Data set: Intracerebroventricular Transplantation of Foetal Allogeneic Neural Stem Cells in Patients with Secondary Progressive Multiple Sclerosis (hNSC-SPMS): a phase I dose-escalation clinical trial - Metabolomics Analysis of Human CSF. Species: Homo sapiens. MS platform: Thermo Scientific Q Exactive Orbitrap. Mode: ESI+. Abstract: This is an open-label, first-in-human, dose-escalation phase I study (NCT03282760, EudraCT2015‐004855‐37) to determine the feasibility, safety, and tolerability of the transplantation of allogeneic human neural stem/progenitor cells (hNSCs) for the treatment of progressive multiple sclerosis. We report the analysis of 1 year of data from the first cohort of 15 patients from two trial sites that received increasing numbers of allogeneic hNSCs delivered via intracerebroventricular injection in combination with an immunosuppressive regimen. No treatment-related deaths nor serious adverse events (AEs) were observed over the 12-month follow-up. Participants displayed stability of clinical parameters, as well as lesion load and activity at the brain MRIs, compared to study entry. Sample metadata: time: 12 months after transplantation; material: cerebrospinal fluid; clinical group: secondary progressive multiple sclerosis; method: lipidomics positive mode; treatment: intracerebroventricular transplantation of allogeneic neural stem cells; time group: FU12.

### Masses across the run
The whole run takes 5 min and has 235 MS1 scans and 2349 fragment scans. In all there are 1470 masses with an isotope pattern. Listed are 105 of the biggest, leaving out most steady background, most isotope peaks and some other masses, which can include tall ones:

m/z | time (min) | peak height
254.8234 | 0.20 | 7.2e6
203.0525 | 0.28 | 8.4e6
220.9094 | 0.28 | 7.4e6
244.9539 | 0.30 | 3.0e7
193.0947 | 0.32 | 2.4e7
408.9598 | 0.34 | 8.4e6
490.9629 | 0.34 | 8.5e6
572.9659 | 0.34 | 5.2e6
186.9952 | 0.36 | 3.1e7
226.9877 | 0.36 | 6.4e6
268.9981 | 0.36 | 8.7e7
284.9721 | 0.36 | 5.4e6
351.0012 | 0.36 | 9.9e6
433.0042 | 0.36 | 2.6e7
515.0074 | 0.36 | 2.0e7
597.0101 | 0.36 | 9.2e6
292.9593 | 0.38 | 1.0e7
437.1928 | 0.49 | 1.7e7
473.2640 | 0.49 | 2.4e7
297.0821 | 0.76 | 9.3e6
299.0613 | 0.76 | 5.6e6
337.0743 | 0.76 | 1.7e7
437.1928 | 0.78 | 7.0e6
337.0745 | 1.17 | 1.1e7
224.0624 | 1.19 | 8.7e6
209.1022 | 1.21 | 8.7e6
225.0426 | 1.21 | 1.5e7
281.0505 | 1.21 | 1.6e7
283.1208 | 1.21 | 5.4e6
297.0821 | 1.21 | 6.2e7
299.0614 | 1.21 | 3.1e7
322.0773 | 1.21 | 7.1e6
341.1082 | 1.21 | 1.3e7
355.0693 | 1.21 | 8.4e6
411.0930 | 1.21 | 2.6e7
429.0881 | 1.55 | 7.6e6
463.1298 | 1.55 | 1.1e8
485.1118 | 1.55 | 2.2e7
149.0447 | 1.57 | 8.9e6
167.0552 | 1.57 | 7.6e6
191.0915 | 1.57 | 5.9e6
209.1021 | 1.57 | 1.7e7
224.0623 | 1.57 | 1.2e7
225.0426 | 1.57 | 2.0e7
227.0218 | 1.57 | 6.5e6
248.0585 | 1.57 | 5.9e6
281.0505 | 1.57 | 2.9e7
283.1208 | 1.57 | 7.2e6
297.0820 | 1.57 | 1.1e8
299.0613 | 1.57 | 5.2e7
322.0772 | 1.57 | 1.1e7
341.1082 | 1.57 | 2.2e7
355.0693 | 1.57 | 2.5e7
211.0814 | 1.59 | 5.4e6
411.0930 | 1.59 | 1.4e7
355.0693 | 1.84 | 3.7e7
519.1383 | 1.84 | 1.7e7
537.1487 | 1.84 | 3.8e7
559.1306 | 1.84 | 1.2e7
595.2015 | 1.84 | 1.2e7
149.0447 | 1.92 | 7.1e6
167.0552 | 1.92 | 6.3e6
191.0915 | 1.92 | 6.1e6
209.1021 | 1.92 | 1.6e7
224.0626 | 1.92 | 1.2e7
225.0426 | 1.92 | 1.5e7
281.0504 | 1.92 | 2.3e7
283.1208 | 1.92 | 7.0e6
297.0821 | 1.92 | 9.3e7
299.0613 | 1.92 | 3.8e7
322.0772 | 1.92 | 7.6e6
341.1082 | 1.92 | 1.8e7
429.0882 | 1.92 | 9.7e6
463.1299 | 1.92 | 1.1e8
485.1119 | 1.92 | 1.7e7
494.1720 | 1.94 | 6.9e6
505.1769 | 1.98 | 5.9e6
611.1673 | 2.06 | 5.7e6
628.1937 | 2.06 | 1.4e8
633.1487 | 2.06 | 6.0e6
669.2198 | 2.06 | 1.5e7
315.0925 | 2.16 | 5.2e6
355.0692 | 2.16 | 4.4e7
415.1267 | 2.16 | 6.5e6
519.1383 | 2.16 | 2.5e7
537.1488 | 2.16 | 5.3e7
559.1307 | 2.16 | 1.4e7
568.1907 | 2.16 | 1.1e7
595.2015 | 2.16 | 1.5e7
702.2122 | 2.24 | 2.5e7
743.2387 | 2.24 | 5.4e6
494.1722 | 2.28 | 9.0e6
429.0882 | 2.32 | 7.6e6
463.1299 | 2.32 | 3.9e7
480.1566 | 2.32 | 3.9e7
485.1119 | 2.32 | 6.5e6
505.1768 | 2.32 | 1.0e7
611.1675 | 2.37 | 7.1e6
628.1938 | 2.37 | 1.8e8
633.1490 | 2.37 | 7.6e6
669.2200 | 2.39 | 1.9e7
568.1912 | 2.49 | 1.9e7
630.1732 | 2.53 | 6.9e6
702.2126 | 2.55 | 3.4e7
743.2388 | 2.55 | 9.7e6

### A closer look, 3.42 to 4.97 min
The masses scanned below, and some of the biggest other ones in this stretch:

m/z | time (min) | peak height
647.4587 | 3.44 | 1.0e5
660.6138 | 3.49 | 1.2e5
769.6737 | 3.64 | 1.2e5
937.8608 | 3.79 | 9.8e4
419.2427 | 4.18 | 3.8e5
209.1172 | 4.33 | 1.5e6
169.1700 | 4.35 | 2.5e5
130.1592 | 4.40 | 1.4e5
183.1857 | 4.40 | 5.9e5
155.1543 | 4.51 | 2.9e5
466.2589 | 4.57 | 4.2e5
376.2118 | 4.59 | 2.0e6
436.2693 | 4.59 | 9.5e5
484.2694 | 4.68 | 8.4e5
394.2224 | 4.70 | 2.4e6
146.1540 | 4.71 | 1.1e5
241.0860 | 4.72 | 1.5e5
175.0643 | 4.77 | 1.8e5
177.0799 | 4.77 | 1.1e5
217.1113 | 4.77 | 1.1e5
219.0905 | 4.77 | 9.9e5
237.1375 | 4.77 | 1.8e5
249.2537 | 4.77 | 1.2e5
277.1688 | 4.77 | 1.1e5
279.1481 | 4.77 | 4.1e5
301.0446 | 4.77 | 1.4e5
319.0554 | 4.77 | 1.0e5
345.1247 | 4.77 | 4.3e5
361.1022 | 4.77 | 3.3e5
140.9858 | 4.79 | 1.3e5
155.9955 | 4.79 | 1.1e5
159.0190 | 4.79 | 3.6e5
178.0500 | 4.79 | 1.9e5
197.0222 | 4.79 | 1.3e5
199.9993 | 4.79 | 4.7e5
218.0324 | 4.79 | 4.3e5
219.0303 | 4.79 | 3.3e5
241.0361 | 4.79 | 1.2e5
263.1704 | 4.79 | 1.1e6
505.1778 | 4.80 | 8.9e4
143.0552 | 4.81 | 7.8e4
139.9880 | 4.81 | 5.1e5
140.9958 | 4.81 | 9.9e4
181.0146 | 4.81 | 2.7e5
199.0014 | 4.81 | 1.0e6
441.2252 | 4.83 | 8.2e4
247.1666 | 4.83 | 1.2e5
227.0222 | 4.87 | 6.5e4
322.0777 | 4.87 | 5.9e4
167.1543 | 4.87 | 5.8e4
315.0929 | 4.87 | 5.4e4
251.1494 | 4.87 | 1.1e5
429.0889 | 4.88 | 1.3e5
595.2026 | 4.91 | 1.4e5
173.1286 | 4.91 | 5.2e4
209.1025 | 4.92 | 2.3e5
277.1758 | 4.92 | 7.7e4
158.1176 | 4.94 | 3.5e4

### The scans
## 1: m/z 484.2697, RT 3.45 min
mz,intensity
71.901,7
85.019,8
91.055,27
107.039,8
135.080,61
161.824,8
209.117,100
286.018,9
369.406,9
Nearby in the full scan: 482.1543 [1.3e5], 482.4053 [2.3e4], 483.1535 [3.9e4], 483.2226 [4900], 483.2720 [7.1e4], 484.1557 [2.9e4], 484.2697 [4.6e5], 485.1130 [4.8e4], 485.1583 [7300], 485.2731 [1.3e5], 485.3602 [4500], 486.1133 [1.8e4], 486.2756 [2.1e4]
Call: Likely formula C28H34O6 ([M+NH4]+, ion C28H38NO6+). Class: Benzene and substituted derivatives.
Peak formulas, by exact mass:
91.055 C7H7+
135.080 C9H11O+
209.117 C12H17O3+
Possible structures for C28H34O6 [M+NH4]+ (probability):
CC(C)(c1ccc(OCC(O)CO)cc1)c1ccc(OCC(O)COCc2ccccc2)cc1 (in silico) (0.22)
other (0.78)

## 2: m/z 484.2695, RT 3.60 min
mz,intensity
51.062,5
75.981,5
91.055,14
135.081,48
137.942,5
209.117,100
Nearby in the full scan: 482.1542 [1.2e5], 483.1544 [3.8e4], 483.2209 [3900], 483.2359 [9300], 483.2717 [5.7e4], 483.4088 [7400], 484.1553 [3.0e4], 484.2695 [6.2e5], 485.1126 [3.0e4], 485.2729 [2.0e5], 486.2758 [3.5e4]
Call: Likely formula C28H34O6 ([M+NH4]+, ion C28H38NO6+). Class: Benzene and substituted derivatives.
Peak formulas, by exact mass:
91.055 C7H7+
135.081 C9H11O+
209.117 C12H17O3+
Possible structures for C28H34O6 [M+NH4]+ (probability):
CC(C)(c1ccc(OCC(O)CO)cc1)c1ccc(OCC(O)COCc2ccccc2)cc1 (in silico) (0.22)
other (0.78)

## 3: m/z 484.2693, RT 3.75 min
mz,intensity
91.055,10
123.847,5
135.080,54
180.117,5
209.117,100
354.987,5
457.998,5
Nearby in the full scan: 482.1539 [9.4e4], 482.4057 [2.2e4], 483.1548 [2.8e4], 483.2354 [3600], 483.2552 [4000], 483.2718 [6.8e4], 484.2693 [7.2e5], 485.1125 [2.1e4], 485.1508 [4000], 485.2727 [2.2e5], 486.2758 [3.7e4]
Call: Likely formula C28H34O6 ([M+NH4]+, ion C28H38NO6+). Class: Benzene and substituted derivatives.
Peak formulas, by exact mass:
91.055 C7H7+
135.080 C9H11O+
209.117 C12H17O3+
Possible structures for C28H34O6 [M+NH4]+ (probability):
CC(C)(c1ccc(OCC(O)CO)cc1)c1ccc(OCC(O)COCc2ccccc2)cc1 (in silico) (0.22)
other (0.78)

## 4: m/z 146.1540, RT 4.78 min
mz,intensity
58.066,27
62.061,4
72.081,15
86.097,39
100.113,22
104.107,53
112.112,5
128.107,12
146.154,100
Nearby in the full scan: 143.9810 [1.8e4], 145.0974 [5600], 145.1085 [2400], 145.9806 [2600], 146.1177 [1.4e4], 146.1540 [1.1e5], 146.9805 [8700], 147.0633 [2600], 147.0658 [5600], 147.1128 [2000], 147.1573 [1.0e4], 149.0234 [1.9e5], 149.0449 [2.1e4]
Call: Likely formula C8H19NO ([M+H]+, ion C8H20NO+). Class: Organonitrogen compounds.
Peak formulas, by exact mass:
58.066 C3H8N+ loss of C5H12O
62.061 C2H8NO+ loss of C6H12
72.081 C4H10N+ loss of C4H10O
86.097 C5H12N+ loss of C3H8O
100.113 C6H14N+ loss of C2H6O
104.107 C5H14NO+ loss of C3H6
112.112 C7H14N+
146.154 C8H20NO+ precursor
Possible structures for C8H19NO [M+H]+ (probability):
N-ethyl-N-propylpropan-1-amine oxide, CCC[N+]([O-])(CC)CCC (0.31)
CCCC[N+](C)([O-])CCC (in silico) (0.06)
other (0.63)

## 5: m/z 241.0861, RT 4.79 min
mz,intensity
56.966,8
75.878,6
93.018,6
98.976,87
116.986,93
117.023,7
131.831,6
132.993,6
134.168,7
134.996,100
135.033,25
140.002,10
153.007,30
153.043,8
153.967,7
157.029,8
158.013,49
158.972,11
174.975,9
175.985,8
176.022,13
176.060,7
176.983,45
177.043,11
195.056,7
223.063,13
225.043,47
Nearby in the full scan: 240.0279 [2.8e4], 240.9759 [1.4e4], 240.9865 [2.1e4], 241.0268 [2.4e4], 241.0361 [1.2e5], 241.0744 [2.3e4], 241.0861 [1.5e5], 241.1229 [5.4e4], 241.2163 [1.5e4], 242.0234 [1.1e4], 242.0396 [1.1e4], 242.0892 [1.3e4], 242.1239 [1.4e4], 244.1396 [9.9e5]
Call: Probably not a sample metabolite as such: calcium adduct ion, CaC9H17N2O3+. The spectrum may be mixed.

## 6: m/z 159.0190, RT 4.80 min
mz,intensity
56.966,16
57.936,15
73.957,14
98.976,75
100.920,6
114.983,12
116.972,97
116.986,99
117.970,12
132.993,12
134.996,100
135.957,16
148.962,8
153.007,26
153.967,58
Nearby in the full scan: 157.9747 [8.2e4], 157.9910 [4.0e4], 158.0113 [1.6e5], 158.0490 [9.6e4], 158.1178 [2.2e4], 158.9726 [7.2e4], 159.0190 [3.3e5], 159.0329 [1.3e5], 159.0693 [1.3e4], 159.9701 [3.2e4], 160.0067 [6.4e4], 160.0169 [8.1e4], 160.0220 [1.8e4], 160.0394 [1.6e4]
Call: Reads as inorganic or metal-containing ion.

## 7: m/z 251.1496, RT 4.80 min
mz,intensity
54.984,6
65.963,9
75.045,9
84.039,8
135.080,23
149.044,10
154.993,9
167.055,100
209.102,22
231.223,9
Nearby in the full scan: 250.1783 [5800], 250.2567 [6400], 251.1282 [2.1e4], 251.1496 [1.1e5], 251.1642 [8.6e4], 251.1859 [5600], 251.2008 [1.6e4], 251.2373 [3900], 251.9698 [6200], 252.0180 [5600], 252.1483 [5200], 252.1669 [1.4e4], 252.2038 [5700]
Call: Reads as siloxane background ion. This scan alone may not settle the call. The spectrum may be mixed.

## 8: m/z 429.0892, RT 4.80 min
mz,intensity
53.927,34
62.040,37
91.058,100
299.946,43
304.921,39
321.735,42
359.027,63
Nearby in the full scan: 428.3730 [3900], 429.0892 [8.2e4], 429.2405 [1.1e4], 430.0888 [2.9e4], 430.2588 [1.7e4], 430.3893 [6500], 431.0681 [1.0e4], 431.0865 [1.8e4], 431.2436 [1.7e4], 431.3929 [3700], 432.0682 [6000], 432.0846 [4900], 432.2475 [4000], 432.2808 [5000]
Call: Reads as siloxane background ion. This scan alone may not settle the call.

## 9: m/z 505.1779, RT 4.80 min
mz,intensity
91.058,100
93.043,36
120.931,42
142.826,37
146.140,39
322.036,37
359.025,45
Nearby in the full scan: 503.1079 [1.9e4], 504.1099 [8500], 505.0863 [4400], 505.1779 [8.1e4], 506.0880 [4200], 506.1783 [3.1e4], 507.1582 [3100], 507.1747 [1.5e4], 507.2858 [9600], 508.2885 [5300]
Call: Reads as siloxane background ion. This scan alone may not settle the call.

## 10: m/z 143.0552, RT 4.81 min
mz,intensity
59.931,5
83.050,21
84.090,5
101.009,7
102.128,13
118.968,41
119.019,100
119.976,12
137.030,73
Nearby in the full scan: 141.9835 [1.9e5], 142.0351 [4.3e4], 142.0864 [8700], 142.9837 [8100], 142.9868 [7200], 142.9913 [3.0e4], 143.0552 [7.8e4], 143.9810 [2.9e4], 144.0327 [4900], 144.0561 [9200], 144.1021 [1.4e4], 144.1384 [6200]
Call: Probably not a sample metabolite as such: magnesium adduct ion, MgC5H11O3+.

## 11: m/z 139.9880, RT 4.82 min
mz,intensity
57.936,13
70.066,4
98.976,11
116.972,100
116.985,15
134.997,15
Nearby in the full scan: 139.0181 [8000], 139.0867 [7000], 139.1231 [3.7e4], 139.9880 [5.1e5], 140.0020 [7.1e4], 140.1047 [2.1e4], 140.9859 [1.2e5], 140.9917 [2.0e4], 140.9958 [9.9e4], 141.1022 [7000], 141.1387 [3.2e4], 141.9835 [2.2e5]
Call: Reads as inorganic or metal-containing ion. This scan alone may not settle the call.

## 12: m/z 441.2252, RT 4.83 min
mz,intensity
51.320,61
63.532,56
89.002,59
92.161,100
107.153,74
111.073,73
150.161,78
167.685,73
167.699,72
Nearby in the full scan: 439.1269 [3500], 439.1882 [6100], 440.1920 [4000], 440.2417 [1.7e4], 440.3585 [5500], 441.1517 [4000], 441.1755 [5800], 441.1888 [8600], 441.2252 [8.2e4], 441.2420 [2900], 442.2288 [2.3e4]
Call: Tentative composition C24H34NaO6+. This ion alone may not settle the call. Some main peaks are unassigned, so the spectrum may be mixed.

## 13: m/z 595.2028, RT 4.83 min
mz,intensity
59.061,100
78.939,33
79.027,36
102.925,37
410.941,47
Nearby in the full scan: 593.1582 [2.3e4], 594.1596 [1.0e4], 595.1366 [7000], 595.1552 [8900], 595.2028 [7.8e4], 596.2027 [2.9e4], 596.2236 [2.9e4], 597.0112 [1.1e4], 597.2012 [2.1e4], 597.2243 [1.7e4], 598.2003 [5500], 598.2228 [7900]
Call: Tentative composition C28H28N8NaO6+.
Peak formulas, by exact mass:
59.061 C2H7N2+
79.027 C2H4N2Na+

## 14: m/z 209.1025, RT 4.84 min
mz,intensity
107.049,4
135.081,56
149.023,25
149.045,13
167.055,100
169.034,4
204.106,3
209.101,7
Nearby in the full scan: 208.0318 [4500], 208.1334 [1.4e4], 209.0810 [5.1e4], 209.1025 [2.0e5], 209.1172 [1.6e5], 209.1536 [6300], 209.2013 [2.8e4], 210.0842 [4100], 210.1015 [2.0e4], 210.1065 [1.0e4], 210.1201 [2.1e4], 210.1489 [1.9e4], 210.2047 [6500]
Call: Tentative composition C8H17O6+. The spectrum may be mixed.
Peak formulas, by exact mass:
149.045 C5H9O5+ loss of C3H8O
167.055 C5H11O6+ loss of C3H6
209.101 C8H17O6+ precursor
Possible structures for C8H16O6 [M+H]+ (probability):
propan-2-yl (2S,3R,4R)-2,3,4,5-tetrahydroxypentanoate, CC(C)OC(=O)C(O)C(O)C(O)CO (0.19)
other (0.81)

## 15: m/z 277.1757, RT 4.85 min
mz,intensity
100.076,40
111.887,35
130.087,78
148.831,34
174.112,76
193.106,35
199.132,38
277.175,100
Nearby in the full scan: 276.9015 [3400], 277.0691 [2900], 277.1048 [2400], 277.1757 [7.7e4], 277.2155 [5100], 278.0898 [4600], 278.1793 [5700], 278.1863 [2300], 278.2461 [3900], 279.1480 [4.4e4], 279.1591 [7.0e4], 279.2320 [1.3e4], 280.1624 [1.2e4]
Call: Tentative composition C12H25N2O5+. This scan alone may not settle the call.
Peak formulas, by exact mass:
100.076 C5H10NO+
130.087 C6H12NO2+
174.112 C8H16NO3+
277.175 C12H25N2O5+ precursor
Possible structures for C12H24N2O5 [M+H]+ (probability):
COC(=O)CCNCCN(CCO)CCC(=O)OC (0.11)
other (0.89)

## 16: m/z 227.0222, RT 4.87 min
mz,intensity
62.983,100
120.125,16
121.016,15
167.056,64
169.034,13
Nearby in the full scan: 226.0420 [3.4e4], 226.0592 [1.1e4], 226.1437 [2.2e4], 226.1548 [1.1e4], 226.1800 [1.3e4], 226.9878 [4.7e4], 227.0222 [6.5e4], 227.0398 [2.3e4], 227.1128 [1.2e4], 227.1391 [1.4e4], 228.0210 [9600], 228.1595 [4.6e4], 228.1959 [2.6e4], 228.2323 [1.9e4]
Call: Reads as siloxane background ion. This scan alone may not settle the call. The spectrum may be mixed.

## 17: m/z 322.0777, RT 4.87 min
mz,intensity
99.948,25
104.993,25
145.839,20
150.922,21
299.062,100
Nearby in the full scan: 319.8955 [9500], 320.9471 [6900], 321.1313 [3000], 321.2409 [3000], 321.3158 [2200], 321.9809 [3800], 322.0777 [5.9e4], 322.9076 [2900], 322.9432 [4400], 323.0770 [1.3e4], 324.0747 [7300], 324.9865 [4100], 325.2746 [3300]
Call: Reads as siloxane background ion. This scan alone may not settle the call.

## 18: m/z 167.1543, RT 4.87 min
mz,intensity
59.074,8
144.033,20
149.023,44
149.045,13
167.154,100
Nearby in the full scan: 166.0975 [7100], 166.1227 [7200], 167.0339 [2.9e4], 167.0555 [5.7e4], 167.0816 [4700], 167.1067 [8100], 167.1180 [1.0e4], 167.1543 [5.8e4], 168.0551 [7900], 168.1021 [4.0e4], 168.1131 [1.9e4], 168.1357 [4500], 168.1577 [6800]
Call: Tentative composition C10H19N2+. The spectrum may be mixed.

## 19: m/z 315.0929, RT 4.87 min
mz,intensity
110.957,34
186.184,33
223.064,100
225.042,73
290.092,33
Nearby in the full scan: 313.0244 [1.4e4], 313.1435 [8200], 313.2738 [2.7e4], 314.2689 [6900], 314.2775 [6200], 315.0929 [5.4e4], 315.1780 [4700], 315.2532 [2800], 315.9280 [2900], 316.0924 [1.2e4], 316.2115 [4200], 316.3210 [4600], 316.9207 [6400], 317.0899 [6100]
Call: Reads as siloxane background ion. This scan alone may not settle the call.

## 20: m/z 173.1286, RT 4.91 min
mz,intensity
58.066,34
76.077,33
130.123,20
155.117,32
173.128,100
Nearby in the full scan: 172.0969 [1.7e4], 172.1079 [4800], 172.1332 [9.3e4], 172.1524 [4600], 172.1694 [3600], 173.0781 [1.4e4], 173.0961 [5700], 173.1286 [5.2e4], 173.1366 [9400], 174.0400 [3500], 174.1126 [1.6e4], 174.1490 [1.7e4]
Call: The ion is C8H17N2O2+.
Peak formulas, by exact mass:
58.066 C3H8N+
76.077 C3H10NO+ loss of C5H7NO
130.123 C7H16NO+ loss of HNCO
155.117 C8H15N2O+ loss of H2O
173.128 C8H17N2O2+ precursor

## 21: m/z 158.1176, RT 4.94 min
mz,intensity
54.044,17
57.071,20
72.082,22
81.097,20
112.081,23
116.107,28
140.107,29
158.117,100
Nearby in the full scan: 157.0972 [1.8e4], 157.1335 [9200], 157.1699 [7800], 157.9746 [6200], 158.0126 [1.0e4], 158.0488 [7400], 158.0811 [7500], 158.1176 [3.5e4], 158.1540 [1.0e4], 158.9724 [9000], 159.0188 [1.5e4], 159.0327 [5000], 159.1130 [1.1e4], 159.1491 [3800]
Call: The ion is C8H16NO2+.
Peak formulas, by exact mass:
57.071 C4H9+
72.082 C4H10N+ loss of C4H6O2
116.107 C6H14NO+ loss of C2H2O
140.107 C8H14NO+ loss of H2O
158.117 C8H16NO2+ precursor

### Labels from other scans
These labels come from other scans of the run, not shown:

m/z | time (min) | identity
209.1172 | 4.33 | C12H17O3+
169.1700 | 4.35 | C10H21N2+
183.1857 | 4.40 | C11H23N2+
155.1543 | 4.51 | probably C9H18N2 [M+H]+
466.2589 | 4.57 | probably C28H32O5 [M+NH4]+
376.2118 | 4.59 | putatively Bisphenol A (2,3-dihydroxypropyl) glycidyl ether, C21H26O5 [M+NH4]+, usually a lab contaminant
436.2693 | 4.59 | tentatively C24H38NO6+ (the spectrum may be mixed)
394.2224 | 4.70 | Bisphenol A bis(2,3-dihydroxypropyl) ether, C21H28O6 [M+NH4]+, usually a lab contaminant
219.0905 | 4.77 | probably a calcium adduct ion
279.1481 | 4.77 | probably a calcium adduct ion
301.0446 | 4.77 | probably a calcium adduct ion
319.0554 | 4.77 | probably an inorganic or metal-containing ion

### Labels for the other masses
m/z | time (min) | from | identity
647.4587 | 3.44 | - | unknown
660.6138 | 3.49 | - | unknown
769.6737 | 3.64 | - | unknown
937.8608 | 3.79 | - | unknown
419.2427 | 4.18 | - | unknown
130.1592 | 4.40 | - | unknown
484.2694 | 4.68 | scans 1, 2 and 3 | probably C28H34O6 [M+NH4]+
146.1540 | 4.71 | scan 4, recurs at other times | probably C8H19NO [M+H]+ (perhaps background, or a peak's tail)
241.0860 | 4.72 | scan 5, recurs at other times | probably a calcium adduct ion (perhaps background, or a peak's tail)
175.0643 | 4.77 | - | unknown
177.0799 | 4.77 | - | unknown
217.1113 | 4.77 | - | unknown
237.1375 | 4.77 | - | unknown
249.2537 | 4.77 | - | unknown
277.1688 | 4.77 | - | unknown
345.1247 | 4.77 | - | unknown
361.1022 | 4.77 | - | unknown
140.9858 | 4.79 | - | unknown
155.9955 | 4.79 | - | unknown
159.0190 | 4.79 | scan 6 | probably an inorganic or metal-containing ion
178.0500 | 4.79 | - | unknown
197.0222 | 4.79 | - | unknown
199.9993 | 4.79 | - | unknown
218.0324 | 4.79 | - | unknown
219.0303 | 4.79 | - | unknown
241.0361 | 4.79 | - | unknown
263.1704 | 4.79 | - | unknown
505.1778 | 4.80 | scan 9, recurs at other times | probably a siloxane background ion (perhaps background, or a peak's tail)
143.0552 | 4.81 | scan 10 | probably a magnesium adduct ion
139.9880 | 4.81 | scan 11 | probably an inorganic or metal-containing ion
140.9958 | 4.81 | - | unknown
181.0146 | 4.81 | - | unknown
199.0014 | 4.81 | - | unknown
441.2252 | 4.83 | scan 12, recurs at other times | tentatively C24H34NaO6+ (the spectrum may be mixed) (perhaps background, or a peak's tail)
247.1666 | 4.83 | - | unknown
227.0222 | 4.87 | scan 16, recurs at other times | probably a siloxane background ion (perhaps background, or a peak's tail)
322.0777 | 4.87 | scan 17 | probably a siloxane background ion
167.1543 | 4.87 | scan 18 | tentatively C10H19N2+ (the spectrum may be mixed)
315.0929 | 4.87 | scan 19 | probably a siloxane background ion
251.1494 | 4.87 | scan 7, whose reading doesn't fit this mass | unknown
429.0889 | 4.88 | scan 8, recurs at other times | probably a siloxane background ion (perhaps background, or a peak's tail)
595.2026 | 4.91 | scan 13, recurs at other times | tentatively C28H28N8NaO6+ (perhaps background, or a peak's tail)
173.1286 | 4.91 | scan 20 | C8H17N2O2+
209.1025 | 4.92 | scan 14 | tentatively C8H17O6+ (the spectrum may be mixed)
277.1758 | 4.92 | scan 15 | tentatively C12H25N2O5+
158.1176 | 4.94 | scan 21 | C8H16NO2+